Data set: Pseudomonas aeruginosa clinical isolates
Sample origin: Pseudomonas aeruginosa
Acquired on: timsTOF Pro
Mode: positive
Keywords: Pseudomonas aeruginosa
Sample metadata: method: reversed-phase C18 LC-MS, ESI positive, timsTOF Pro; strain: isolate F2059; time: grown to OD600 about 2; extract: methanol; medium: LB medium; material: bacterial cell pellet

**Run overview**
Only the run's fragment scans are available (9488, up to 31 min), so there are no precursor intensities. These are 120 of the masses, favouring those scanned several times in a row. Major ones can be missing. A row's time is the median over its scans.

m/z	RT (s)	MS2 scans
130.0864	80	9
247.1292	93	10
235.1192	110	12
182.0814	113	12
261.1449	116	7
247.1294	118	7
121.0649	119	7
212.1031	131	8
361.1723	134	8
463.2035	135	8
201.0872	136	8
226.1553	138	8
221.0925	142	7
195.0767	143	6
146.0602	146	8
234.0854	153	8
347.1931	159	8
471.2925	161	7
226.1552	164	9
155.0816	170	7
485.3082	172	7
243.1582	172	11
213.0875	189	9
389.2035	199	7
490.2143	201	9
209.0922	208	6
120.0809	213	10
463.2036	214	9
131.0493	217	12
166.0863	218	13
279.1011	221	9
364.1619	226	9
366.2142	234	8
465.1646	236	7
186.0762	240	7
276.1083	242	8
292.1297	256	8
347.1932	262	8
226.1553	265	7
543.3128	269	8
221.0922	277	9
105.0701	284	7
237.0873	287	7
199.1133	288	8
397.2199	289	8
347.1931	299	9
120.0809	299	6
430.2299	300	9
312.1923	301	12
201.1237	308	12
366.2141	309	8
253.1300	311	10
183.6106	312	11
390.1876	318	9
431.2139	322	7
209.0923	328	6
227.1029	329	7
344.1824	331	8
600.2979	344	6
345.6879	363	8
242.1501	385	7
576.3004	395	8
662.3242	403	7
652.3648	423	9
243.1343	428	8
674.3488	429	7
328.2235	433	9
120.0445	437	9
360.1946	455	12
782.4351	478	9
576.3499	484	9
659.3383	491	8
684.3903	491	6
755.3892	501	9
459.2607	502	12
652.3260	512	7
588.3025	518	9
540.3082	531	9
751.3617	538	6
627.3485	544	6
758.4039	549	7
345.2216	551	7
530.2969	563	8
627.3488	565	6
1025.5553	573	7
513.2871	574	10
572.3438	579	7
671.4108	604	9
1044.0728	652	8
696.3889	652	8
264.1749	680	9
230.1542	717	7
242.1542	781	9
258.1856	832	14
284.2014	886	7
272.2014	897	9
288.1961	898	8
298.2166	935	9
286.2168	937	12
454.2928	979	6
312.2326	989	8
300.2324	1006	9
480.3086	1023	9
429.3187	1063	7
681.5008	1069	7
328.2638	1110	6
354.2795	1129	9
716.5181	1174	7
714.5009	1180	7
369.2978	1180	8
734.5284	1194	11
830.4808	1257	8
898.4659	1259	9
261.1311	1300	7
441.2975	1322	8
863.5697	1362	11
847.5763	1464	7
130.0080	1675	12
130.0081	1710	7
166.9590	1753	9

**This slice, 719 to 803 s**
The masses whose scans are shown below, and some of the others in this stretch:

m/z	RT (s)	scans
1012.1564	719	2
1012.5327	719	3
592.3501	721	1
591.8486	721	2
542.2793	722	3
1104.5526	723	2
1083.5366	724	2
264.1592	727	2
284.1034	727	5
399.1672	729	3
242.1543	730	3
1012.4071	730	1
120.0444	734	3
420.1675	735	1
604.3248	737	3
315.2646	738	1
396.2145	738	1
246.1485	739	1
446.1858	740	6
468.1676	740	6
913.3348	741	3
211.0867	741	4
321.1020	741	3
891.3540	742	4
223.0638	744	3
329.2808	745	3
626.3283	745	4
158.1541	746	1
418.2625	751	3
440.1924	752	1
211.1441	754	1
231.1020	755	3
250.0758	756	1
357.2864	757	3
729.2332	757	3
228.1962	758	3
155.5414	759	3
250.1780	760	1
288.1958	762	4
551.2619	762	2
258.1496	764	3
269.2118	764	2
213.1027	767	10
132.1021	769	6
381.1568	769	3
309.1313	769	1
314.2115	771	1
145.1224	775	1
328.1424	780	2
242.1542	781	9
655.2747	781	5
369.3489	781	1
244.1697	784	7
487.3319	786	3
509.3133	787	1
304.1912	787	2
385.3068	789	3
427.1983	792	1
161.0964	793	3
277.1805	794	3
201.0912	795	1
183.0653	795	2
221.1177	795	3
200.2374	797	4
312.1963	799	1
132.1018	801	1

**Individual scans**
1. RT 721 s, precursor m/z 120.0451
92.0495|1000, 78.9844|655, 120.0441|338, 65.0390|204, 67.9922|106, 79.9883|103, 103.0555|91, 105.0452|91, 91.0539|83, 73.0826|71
Mass differences fit CO to 92.0495. Peaks explained: 92.0495 C6H6N+, 65.0390 C5H5+. C7H6NO+; most likely C7H5NO as [M+H]+. No structure assigned.
Structure candidates, most likely first:
2-Aminobenzoic acid, Nc1ccccc1C(=O)O as [M+H-H2O]+ 0.08
2-Hydroxybenzonitrile, N#Cc1ccccc1O as [M+H]+ 0.03
other 0.89

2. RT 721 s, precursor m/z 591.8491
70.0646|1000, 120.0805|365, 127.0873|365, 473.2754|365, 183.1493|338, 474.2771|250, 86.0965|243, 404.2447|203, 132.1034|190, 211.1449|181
Fragments with one fitting formula: 127.0873 C6H11N2O+, 120.0805 C8H10N+, 86.0965 C5H12N+, 70.0646 C4H8N+. Often a marker: 120.0805 (phenylalanine immonium), 86.0965 (leucine or isoleucine immonium), 70.0646 (proline immonium); isomers are possible. No confident formula. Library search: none.

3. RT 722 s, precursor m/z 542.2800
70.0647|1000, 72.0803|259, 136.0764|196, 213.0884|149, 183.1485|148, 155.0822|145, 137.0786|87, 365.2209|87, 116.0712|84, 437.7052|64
Fragments with one fitting formula: 155.0822 C7H11N2O2+, 136.0764 C8H10NO+, 116.0712 C5H10NO2+, 72.0803 C4H10N+, 70.0647 C4H8N+. Often a marker: 136.0764 (tyrosine immonium), 70.0647 (proline immonium); isomers are possible. No confident formula. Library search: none.

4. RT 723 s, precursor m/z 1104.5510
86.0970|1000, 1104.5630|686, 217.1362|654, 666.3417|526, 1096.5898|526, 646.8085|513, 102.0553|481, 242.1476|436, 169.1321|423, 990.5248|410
Fragments with one fitting formula: 102.0553 C4H8NO2+, 86.0970 C5H12N+. Often a marker: 86.0970 (leucine or isoleucine immonium); isomers are possible. No confident formula. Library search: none.

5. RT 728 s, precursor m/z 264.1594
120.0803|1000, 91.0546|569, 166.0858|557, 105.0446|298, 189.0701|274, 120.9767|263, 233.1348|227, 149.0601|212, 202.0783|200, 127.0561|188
Assigned product ions: 166.0858 C9H12NO2+, 149.0601 C9H9O2+, 120.0803 C8H10N+, 91.0546 C7H7+. C15H22NO3+; most likely C15H21NO3 as [M+H]+. No structure assigned. Class: Carboxylic acids and derivatives.
Structure candidates for C15H21NO3 [M+H]+, most likely first:
2-(4-methylpentanoylamino)-3-phenylpropanoic acid, CC(C)CCC(=O)NC(Cc1ccccc1)C(=O)O 0.18
Phe-C6:0, CCCCCC(=O)NC(Cc1ccccc1)C(=O)O 0.13
other 0.69

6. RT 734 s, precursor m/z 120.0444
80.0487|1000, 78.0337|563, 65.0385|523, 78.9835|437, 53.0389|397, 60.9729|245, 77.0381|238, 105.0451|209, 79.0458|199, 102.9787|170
Assigned ions: 78.0337 C5H4N+, 77.0381 C6H5+, 65.0385 C5H5+, 53.0389 C4H5+. C7H6NO+; most likely C7H5NO as [M+H]+. No structure assigned.
Structure candidates for C7H5NO [M+H]+, most likely first:
Benzoxazole, c1ccc2ocnc2c1 0.33
Anthranil, c1ccc2nocc2c1 0.15
8-azabicyclo[5.1.0]octa-1(7),3,5-trien-2-one, O=c1ccccc2c1N2 0.13
Phenyl isocyanate, O=C=Nc1ccccc1 0.06
other 0.33

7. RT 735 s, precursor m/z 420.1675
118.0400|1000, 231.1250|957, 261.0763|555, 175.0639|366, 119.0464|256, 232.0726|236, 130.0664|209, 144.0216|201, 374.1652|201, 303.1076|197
Fragment formulas: 231.1250 C12H15N4O+, 118.0400 C6H4N3+. Ion formula probably C22H22N5O4+.

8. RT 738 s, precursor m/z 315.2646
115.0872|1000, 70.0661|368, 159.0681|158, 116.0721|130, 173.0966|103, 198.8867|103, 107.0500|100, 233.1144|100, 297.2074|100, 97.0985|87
Fragments: 173.0966 C12H13O+, 115.0872 C5H11N2O+, 107.0500 C7H7O+, 70.0661 C4H8N+. Tentatively Ornithine-C12:0, CCCCCCCCCCCC(=O)NC(CCCN)C(=O)O or a related isomer (C17H34N2O3, [M+H]+). Class: Carboxylic acids and derivatives.
Structure candidates for C17H34N2O3 [M+H]+, most likely first:
Ornithine-C12:0, CCCCCCCCCCCC(=O)NC(CCCN)C(=O)O 0.10
2-amino-5-(dodecanoylamino)pentanoic acid, CCCCCCCCCCCC(=O)NCCCC(N)C(=O)O 0.04
other 0.86

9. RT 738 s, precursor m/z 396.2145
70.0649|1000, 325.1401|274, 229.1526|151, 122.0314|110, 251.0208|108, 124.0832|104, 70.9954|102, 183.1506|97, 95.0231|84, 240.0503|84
Fragments with one fitting formula: 70.0649 C4H8N+. Often a marker: 70.0649 (proline immonium); isomers are possible. No confident formula. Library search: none.

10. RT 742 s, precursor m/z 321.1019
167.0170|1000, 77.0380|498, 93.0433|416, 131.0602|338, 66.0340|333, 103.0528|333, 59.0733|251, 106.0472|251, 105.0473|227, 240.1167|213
Assigned product ions: 167.0170 C8H7O2S+, 131.0602 C8H7N2+, 77.0380 C6H5+. C14H17N4O3S+; most likely C14H16N4O3S as [M+H]+. No structure assigned.
Structure candidates for C14H16N4O3S [M+H]+, most likely first:
Cc1cnc(C(=O)NCCc2ccc(S(N)(=O)=O)cc2)cn1 0.38
Cc1cncc(C(=O)NCCc2ccc(S(N)(=O)=O)cc2)n1 0.04
other 0.58

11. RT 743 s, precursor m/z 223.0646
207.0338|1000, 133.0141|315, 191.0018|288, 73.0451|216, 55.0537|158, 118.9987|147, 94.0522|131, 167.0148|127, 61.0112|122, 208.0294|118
C9H19S3+; most likely C9H18S3 as [M+H]+. No structure assigned. This scan alone may not settle the call.
Structure candidates for C9H18S3 [M+H]+, most likely first:
Trithioacetone, CC1(C)SC(C)(C)SC(C)(C)S1 0.39
2,4,6-triethyl-1,3,5-trithiane, CCC1SC(CC)SC(CC)S1 0.11
1-(1-Propenylthio)propyl propyl disulfide, CC=CSC(CC)SSCCC 0.03
other 0.47

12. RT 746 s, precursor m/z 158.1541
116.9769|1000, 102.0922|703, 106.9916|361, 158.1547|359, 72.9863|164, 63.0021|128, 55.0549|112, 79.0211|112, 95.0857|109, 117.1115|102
Mass differences fit C4H8 to 102.0922. Assigned ions: 102.0922 C5H12NO+, 95.0857 C7H11+, 55.0549 C4H7+. C9H20NO+; most likely C9H19NO as [M+H]+. No structure assigned. Much of the strong signal is not assigned to this ion.

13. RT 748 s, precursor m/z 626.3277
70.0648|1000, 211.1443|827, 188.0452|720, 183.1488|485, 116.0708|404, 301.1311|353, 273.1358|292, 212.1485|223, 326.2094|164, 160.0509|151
Fragments with one fitting formula: 116.0708 C5H10NO2+, 70.0648 C4H8N+. Often a marker: 70.0648 (proline immonium); isomers are possible. No confident formula. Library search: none.

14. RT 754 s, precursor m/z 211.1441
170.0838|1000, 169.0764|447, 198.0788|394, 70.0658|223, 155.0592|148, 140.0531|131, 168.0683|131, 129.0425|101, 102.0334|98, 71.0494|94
Assigned ions: 102.0334 C7H4N+, 71.0494 C4H7O+, 70.0658 C4H8N+. Ion formula probably C11H19N2O2+. May be an in-source fragment. Much of the strong signal is not assigned to this ion.

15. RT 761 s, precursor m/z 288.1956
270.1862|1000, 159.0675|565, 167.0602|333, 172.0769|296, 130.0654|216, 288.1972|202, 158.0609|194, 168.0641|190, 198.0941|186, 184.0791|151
Assigned product ions: 270.1862 C18H24NO+, 172.0769 C11H10NO+, 158.0609 C10H8NO+, 130.0654 C9H8N+. Composition C18H26NO2+; not identified further.

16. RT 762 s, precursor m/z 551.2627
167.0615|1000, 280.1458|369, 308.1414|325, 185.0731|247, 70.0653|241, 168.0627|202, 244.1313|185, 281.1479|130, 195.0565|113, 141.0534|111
Assigned ions: 167.0615 C11H7N2+, 70.0653 C4H8N+. C28H35N6O6+; most likely C28H34N6O6 as [M+H]+. No structure assigned.

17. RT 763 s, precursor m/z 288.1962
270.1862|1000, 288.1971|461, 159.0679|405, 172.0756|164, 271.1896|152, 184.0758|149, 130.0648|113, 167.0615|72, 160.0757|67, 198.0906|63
Composition C18H26NO2+; not identified further.

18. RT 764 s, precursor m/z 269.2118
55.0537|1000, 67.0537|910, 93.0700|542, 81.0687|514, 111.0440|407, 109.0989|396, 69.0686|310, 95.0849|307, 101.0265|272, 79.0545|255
Peaks explained: 67.0537 C5H7+, 55.0537 C4H7+. Ion formula probably C16H29O3+.

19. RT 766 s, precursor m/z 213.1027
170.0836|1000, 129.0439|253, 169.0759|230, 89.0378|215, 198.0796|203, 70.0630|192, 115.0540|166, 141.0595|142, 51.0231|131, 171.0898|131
Fragment formulas: 169.0759 C11H9N2+, 129.0439 C8H5N2+, 115.0540 C9H7+, 89.0378 C7H5+, 51.0231 C4H3+. C13H13N2O+; most likely C13H12N2O as [M+H]+. No structure assigned.
Structure candidates for C13H12N2O [M+H]+, most likely first:
Harmine, COc1ccc2c(c1)[nH]c1c(C)nccc12 0.26
6-Methoxyharman, COc1ccc2[nH]c3c(C)nccc3c2c1 0.10
7-methoxy-1-methyl-2H-pyrido[3,4-b]indole, COc1ccc2c3cc[nH]c(C)c-3nc2c1 0.07
other 0.57

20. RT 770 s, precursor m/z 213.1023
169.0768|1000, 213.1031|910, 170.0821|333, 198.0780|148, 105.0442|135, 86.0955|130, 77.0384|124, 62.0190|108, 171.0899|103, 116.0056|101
Assigned product ions: 169.0768 C11H9N2+, 105.0442 C6H5N2+, 77.0384 C6H5+. C13H13N2O+; most likely C13H12N2O as [M+H]+. No structure assigned.
Structure candidates for C13H12N2O [M+H]+, most likely first:
Harmine, COc1ccc2c(c1)[nH]c1c(C)nccc12 0.39
7-methoxy-1-methyl-2H-pyrido[3,4-b]indole, COc1ccc2c3cc[nH]c(C)c-3nc2c1 0.26
6-Methoxyharman, COc1ccc2[nH]c3c(C)nccc3c2c1 0.10
other 0.25

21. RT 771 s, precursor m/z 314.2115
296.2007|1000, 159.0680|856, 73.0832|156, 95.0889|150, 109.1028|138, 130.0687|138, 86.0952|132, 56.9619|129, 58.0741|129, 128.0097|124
Composition C20H28NO2+; not identified further.
Structure candidates for C20H27NO2 [M+H]+, most likely first:
Oxilorphan, Oc1ccc2c(c1)C13CCCCC1(O)C(C2)N(CC1CC1)CC3 0.33
Kobusine, C=C1C2CC3C4N5CC6(C)CCCC47C6C5CC3(C1O)C7C2O 0.07
other 0.60

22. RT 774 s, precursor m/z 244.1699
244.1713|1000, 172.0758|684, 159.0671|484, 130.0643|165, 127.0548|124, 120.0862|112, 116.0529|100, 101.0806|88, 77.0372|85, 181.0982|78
Fragments: 172.0758 C11H10NO+, 130.0643 C9H8N+. C16H22NO+; most likely C16H21NO as [M+H]+. No structure assigned. Class: Quinolines and derivatives.
Structure candidates for C16H21NO [M+H]+, most likely first:
HHQ, CCCCCCCc1cc(=O)c2ccccc2[nH]1 0.15
2-(5-methylhexyl)-1H-quinolin-4-one, CC(C)CCCCc1cc(=O)c2ccccc2[nH]1 0.06
other 0.79

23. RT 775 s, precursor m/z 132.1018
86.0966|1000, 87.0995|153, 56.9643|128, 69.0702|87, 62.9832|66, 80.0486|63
Fragments: 86.0966 C5H12N+, 80.0486 C5H6N+, 69.0702 C5H9+. C6H14NO2+; most likely C6H13NO2 as [M+H]+. No structure assigned. Class: Carboxylic acids and derivatives.
Structure candidates for C6H13NO2 [M+H]+, most likely first:
Leucine, CC(C)CC(N)C(=O)O 0.24
Isoleucine, CCC(C)C(N)C(=O)O 0.08
Norleucine, CCCCC(N)C(=O)O 0.03
other 0.65

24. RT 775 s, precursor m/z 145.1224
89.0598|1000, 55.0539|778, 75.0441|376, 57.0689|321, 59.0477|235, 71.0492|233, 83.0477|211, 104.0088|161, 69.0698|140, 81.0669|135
Mass differences fit C4H8 to 89.0598. Ion formula probably C8H17O2+. This spectrum alone may not be enough to confirm it.

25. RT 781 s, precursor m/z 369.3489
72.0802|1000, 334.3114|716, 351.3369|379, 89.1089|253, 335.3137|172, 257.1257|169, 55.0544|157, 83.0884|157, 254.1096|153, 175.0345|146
Mass differences fit H2O + NH3 to 334.3114. Formula candidates: C22H45N2O2+, score 0.63. Top candidate: [M+H]+ of C22H44N2O2. If C22H45N2O2+: assigned ions: 334.3114 C22H40NO+, 72.0802 C4H10N+. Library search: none.

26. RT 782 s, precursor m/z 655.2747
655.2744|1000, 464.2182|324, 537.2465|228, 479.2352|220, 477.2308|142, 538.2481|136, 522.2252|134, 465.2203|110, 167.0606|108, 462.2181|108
No confident formula. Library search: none.

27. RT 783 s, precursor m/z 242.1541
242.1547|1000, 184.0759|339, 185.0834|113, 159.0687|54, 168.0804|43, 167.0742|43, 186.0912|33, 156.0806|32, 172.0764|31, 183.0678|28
Fragment formulas: 186.0912 C12H12NO+, 184.0759 C12H10NO+, 172.0764 C11H10NO+, 168.0804 C12H10N+, 156.0806 C11H10N+. Formula only (level 4): ion C16H20NO+; adduct uncertain.

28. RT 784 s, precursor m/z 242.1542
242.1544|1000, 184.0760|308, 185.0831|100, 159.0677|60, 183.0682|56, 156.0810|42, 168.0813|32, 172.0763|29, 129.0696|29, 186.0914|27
Assigned product ions: 184.0760 C12H10NO+, 156.0810 C11H10N+. Precursor ion composition C16H20NO+; no structure assigned.

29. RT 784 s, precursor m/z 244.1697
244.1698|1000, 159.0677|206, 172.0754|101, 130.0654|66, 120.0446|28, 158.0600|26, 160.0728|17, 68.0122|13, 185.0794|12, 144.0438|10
Assigned product ions: 172.0754 C11H10NO+, 130.0654 C9H8N+, 120.0446 C7H6NO+. HHQ, CCCCCCCc1cc(=O)c2ccccc2[nH]1; C16H21NO, [M+H]+. No standard was run.
Structure candidates for C16H21NO [M+H]+, most likely first:
HHQ, CCCCCCCc1cc(=O)c2ccccc2[nH]1 0.97
other 0.03

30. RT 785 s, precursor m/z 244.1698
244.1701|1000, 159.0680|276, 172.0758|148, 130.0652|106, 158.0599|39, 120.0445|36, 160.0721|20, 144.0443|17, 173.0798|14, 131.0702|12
Peaks explained: 172.0758 C11H10NO+, 158.0599 C10H8NO+, 130.0652 C9H8N+, 120.0445 C7H6NO+. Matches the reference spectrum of HHQ. Formula C16H21NO, ion [M+H]+, structure CCCCCCCc1cc(=O)c2ccccc2[nH]1.

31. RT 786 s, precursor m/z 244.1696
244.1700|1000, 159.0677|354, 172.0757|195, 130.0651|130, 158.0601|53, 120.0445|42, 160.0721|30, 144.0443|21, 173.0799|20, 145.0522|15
Fragments: 172.0757 C11H10NO+, 158.0601 C10H8NO+, 130.0651 C9H8N+. [M+H]+ of HHQ (C16H21NO); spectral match. CCCCCCCc1cc(=O)c2ccccc2[nH]1. Class: Organoheterocyclic compounds / Quinolines and derivatives.

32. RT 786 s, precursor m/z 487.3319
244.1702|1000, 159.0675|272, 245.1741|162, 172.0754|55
Assigned ions: 244.1702 C16H22NO+, 172.0754 C11H10NO+. Composition C32H43N2O2+; not identified further. Class: Quinolines and derivatives.

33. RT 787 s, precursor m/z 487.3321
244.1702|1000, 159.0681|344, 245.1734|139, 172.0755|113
Assigned product ions: 244.1702 C16H22NO+, 172.0755 C11H10NO+. Composition C32H43N2O2+; not identified further. Class: Quinolines and derivatives.

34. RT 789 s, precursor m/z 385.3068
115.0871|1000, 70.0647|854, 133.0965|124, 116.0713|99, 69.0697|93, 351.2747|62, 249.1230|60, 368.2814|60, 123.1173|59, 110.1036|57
C21H41N2O4+; most likely C21H40N2O4 as [M+H]+. No structure assigned. Class: Carboxylic acids and derivatives.

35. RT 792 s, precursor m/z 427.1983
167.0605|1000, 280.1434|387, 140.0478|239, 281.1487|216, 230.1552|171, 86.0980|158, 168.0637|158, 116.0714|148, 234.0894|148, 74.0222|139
Assigned ions: 281.1487 C14H21N2O4+, 167.0605 C11H7N2+. Ion formula probably C22H27N4O5+.

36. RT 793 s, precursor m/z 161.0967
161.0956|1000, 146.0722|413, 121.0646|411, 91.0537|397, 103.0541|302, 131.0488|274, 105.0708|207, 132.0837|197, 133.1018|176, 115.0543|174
Fragments: 131.0488 C9H7O+, 121.0646 C8H9O+, 103.0541 C8H7+, 91.0537 C7H7+. Composition C11H13O+; not identified further.

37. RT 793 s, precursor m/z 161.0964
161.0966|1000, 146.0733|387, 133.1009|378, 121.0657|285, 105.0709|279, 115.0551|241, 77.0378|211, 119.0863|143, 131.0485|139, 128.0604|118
Fragments: 133.1009 C10H13+, 121.0657 C8H9O+, 115.0551 C9H7+, 105.0709 C8H9+. Composition C11H13O+; not identified further.
Structure candidates for C11H12O [M+H]+, most likely first:
Retusoquinone, C=C(C)C=C1C=CC(=O)C(C)=C1 0.07
4-methyl-3,4-dihydro-2H-azulen-1-one, CC1C=CC=CC2=C1CCC2=O 0.07
2,4,5-trimethylbicyclo[4.2.0]octa-1,3,5-trien-7-one, Cc1cc(C)c2c(c1C)C(=O)C2 0.03
other 0.83

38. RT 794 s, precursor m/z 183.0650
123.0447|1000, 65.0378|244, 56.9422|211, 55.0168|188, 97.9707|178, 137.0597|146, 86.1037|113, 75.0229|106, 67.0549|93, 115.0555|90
Peaks explained: 123.0447 C7H7O2+, 65.0378 C5H5+. Composition C9H11O4+; not identified further.

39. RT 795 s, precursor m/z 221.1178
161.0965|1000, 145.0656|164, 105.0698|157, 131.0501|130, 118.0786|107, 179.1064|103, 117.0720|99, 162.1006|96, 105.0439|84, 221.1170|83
Mass differences fit C2H2O to 179.1064, C2H4O2 to 161.0965. Composition C13H17O3+; not identified further. This scan alone may not settle the call.

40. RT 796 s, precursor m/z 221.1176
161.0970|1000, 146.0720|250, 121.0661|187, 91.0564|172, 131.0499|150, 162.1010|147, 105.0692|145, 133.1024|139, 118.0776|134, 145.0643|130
Peaks explained: 161.0970 C11H13O+, 145.0643 C10H9O+, 131.0499 C9H7O+, 105.0692 C8H9+. Composition C13H17O3+; not identified further.

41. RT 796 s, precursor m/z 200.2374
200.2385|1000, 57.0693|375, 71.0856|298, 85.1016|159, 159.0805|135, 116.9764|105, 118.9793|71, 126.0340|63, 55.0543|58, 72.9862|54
Composition C13H30N+; not identified further. Class: Organonitrogen compounds.

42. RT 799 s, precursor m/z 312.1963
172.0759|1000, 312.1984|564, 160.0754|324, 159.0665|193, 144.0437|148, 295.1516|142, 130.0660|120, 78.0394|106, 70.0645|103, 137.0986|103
Formula candidates: C20H26NO2+, score 0.86. Top candidate: [M+H]+ of C20H25NO2. If C20H26NO2+: assigned ions: 172.0759 C11H10NO+, 160.0754 C10H10NO+. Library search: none.

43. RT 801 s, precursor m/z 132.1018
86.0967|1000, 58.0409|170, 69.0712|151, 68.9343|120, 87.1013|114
C6H14NO2+; most likely C6H13NO2 as [M+H]+. No structure assigned.

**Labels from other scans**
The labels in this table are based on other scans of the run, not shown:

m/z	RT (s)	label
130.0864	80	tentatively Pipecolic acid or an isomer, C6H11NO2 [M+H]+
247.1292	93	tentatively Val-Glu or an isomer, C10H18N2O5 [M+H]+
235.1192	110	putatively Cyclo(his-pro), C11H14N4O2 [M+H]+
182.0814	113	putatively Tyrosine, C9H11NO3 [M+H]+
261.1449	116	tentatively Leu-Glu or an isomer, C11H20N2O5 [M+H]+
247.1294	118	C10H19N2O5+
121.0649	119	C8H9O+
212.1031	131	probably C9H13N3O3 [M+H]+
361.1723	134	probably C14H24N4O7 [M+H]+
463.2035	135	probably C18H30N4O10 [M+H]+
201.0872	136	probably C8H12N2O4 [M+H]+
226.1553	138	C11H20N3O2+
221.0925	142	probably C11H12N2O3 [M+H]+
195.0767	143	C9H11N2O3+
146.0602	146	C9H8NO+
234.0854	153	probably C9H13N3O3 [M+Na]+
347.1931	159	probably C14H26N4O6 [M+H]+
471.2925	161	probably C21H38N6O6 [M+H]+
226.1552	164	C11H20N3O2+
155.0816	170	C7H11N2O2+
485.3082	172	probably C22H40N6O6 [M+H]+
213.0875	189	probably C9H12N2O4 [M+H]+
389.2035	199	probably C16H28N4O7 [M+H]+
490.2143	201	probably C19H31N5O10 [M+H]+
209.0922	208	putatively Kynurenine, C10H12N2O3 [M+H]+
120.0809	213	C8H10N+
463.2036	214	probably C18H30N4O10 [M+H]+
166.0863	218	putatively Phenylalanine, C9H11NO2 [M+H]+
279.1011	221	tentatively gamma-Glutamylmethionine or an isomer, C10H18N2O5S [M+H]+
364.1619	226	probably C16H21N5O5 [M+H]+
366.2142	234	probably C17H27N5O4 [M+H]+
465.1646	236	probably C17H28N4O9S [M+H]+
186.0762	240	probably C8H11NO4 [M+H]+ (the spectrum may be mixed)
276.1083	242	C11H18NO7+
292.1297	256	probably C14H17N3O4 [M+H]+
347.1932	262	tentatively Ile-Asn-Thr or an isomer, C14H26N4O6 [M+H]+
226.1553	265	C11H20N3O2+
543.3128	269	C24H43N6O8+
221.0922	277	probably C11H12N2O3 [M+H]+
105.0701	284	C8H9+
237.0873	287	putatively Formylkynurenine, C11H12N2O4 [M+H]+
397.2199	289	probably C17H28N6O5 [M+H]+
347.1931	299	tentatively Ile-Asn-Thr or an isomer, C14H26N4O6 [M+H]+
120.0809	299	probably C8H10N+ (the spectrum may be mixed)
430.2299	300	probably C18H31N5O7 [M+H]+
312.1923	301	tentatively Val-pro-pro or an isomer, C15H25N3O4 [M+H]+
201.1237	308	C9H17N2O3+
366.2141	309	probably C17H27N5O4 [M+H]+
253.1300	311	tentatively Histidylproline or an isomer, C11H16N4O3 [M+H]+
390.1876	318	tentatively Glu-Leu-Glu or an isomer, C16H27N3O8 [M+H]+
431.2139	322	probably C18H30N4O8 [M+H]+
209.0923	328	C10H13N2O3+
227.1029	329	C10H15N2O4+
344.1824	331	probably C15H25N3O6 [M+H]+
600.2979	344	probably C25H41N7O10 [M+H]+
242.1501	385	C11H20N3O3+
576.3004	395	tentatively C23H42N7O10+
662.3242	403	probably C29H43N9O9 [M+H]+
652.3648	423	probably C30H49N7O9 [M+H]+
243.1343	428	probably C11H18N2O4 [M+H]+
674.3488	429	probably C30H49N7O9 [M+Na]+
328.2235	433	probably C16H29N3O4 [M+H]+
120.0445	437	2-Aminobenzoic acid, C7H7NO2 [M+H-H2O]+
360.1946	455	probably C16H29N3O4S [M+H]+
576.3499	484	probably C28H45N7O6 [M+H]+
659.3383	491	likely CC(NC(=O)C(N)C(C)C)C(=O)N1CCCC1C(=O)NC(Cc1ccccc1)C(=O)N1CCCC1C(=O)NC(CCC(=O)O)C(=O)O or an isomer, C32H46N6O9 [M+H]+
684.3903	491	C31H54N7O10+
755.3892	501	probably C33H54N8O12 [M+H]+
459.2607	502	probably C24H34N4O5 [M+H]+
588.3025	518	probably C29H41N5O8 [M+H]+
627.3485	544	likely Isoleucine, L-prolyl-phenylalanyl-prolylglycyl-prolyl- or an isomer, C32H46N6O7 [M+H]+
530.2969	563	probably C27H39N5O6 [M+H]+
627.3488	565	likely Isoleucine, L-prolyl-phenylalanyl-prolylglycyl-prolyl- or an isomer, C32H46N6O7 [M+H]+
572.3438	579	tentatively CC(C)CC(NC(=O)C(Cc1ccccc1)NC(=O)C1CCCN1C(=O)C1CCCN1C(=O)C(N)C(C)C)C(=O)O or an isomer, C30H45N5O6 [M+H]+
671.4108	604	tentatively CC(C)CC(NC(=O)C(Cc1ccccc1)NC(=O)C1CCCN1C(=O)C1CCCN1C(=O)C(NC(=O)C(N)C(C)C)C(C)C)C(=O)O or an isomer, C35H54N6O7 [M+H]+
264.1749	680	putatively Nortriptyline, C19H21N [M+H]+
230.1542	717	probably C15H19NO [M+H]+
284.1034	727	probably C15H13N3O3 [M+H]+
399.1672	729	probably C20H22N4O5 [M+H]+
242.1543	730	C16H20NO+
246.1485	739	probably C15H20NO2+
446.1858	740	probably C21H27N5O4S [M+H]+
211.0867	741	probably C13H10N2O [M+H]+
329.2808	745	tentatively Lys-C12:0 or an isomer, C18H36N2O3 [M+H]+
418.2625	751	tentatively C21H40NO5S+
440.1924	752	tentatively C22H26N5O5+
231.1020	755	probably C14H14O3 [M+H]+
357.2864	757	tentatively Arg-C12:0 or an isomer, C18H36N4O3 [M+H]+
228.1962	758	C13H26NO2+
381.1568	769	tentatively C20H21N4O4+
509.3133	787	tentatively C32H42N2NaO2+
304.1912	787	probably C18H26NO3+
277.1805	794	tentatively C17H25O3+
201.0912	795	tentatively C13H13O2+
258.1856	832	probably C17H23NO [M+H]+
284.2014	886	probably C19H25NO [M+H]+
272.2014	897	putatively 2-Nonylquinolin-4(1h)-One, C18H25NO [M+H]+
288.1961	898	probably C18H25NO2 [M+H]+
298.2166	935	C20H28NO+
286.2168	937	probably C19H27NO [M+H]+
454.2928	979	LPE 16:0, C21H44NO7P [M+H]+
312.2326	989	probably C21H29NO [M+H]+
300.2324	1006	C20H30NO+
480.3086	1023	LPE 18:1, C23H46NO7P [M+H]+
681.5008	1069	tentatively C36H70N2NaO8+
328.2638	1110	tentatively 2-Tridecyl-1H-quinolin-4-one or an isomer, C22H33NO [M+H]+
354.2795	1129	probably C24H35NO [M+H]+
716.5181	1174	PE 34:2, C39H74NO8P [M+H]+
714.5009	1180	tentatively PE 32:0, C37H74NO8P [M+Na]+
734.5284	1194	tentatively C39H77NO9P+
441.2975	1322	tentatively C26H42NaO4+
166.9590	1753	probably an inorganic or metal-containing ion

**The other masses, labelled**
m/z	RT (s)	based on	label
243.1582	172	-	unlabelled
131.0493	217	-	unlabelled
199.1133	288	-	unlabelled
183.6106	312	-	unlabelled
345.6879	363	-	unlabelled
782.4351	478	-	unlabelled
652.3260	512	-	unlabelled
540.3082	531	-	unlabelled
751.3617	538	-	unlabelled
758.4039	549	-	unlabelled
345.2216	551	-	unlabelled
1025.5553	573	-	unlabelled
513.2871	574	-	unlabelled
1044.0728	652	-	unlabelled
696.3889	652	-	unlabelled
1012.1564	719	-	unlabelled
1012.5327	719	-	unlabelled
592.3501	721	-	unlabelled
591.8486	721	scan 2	unlabelled
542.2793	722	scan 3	unlabelled
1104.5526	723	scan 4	unlabelled
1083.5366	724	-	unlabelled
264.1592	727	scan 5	probably C15H21NO3 [M+H]+
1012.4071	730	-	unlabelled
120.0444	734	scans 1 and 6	probably C7H5NO [M+H]+
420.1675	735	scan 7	tentatively C22H22N5O4+
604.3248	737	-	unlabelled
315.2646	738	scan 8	tentatively Ornithine-C12:0 or an isomer, C17H34N2O3 [M+H]+
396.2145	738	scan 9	unlabelled
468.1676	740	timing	probably [M+Na]+ of the molecule that gives 446.1858 (C21H27N5O4S)
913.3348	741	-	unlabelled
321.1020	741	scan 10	probably C14H16N4O3S [M+H]+
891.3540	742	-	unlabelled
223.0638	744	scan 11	probably C9H18S3 [M+H]+
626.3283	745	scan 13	unlabelled
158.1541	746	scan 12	probably C9H19NO [M+H]+ (the spectrum may be mixed)
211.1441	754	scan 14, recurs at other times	tentatively C11H19N2O2+ (the spectrum may be mixed) (perhaps background, or a peak's tail)
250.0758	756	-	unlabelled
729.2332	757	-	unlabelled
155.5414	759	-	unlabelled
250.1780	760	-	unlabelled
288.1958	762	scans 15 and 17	C18H26NO2+
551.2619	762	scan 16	probably C28H34N6O6 [M+H]+
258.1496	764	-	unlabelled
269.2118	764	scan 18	tentatively C16H29O3+
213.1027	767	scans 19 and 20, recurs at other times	probably C13H12N2O [M+H]+ (perhaps background, or a peak's tail)
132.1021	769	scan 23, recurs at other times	probably C6H13NO2 [M+H]+ (perhaps background, or a peak's tail)
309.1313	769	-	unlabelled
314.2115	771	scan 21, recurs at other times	C20H28NO2+ (perhaps background, or a peak's tail)
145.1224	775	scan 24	tentatively C8H17O2+
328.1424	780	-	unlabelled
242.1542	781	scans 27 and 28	C16H20NO+
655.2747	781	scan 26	unlabelled
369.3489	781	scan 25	unlabelled
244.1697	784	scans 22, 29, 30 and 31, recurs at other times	HHQ, C16H21NO [M+H]+ (perhaps background, or a peak's tail)
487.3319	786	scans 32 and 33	C32H43N2O2+
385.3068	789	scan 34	probably C21H40N2O4 [M+H]+
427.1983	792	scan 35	tentatively C22H27N4O5+
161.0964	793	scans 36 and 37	C11H13O+
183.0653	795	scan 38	C9H11O4+
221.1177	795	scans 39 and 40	probably C13H17O3+
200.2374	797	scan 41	C13H30N+
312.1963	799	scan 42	unlabelled
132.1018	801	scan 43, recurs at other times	probably C6H13NO2 [M+H]+ (perhaps background, or a peak's tail)
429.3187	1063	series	likely a PEG-type polymer or detergent, in a series with steps of C2H4O
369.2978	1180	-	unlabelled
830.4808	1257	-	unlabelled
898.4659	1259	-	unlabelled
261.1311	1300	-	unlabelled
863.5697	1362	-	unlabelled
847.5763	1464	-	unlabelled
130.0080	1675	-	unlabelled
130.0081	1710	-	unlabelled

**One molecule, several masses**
- At 740 s, 2 masses probably come from one molecule, C21H27N5O4S: 446.1858 [M+H]+ and 468.1676 [M+Na]+.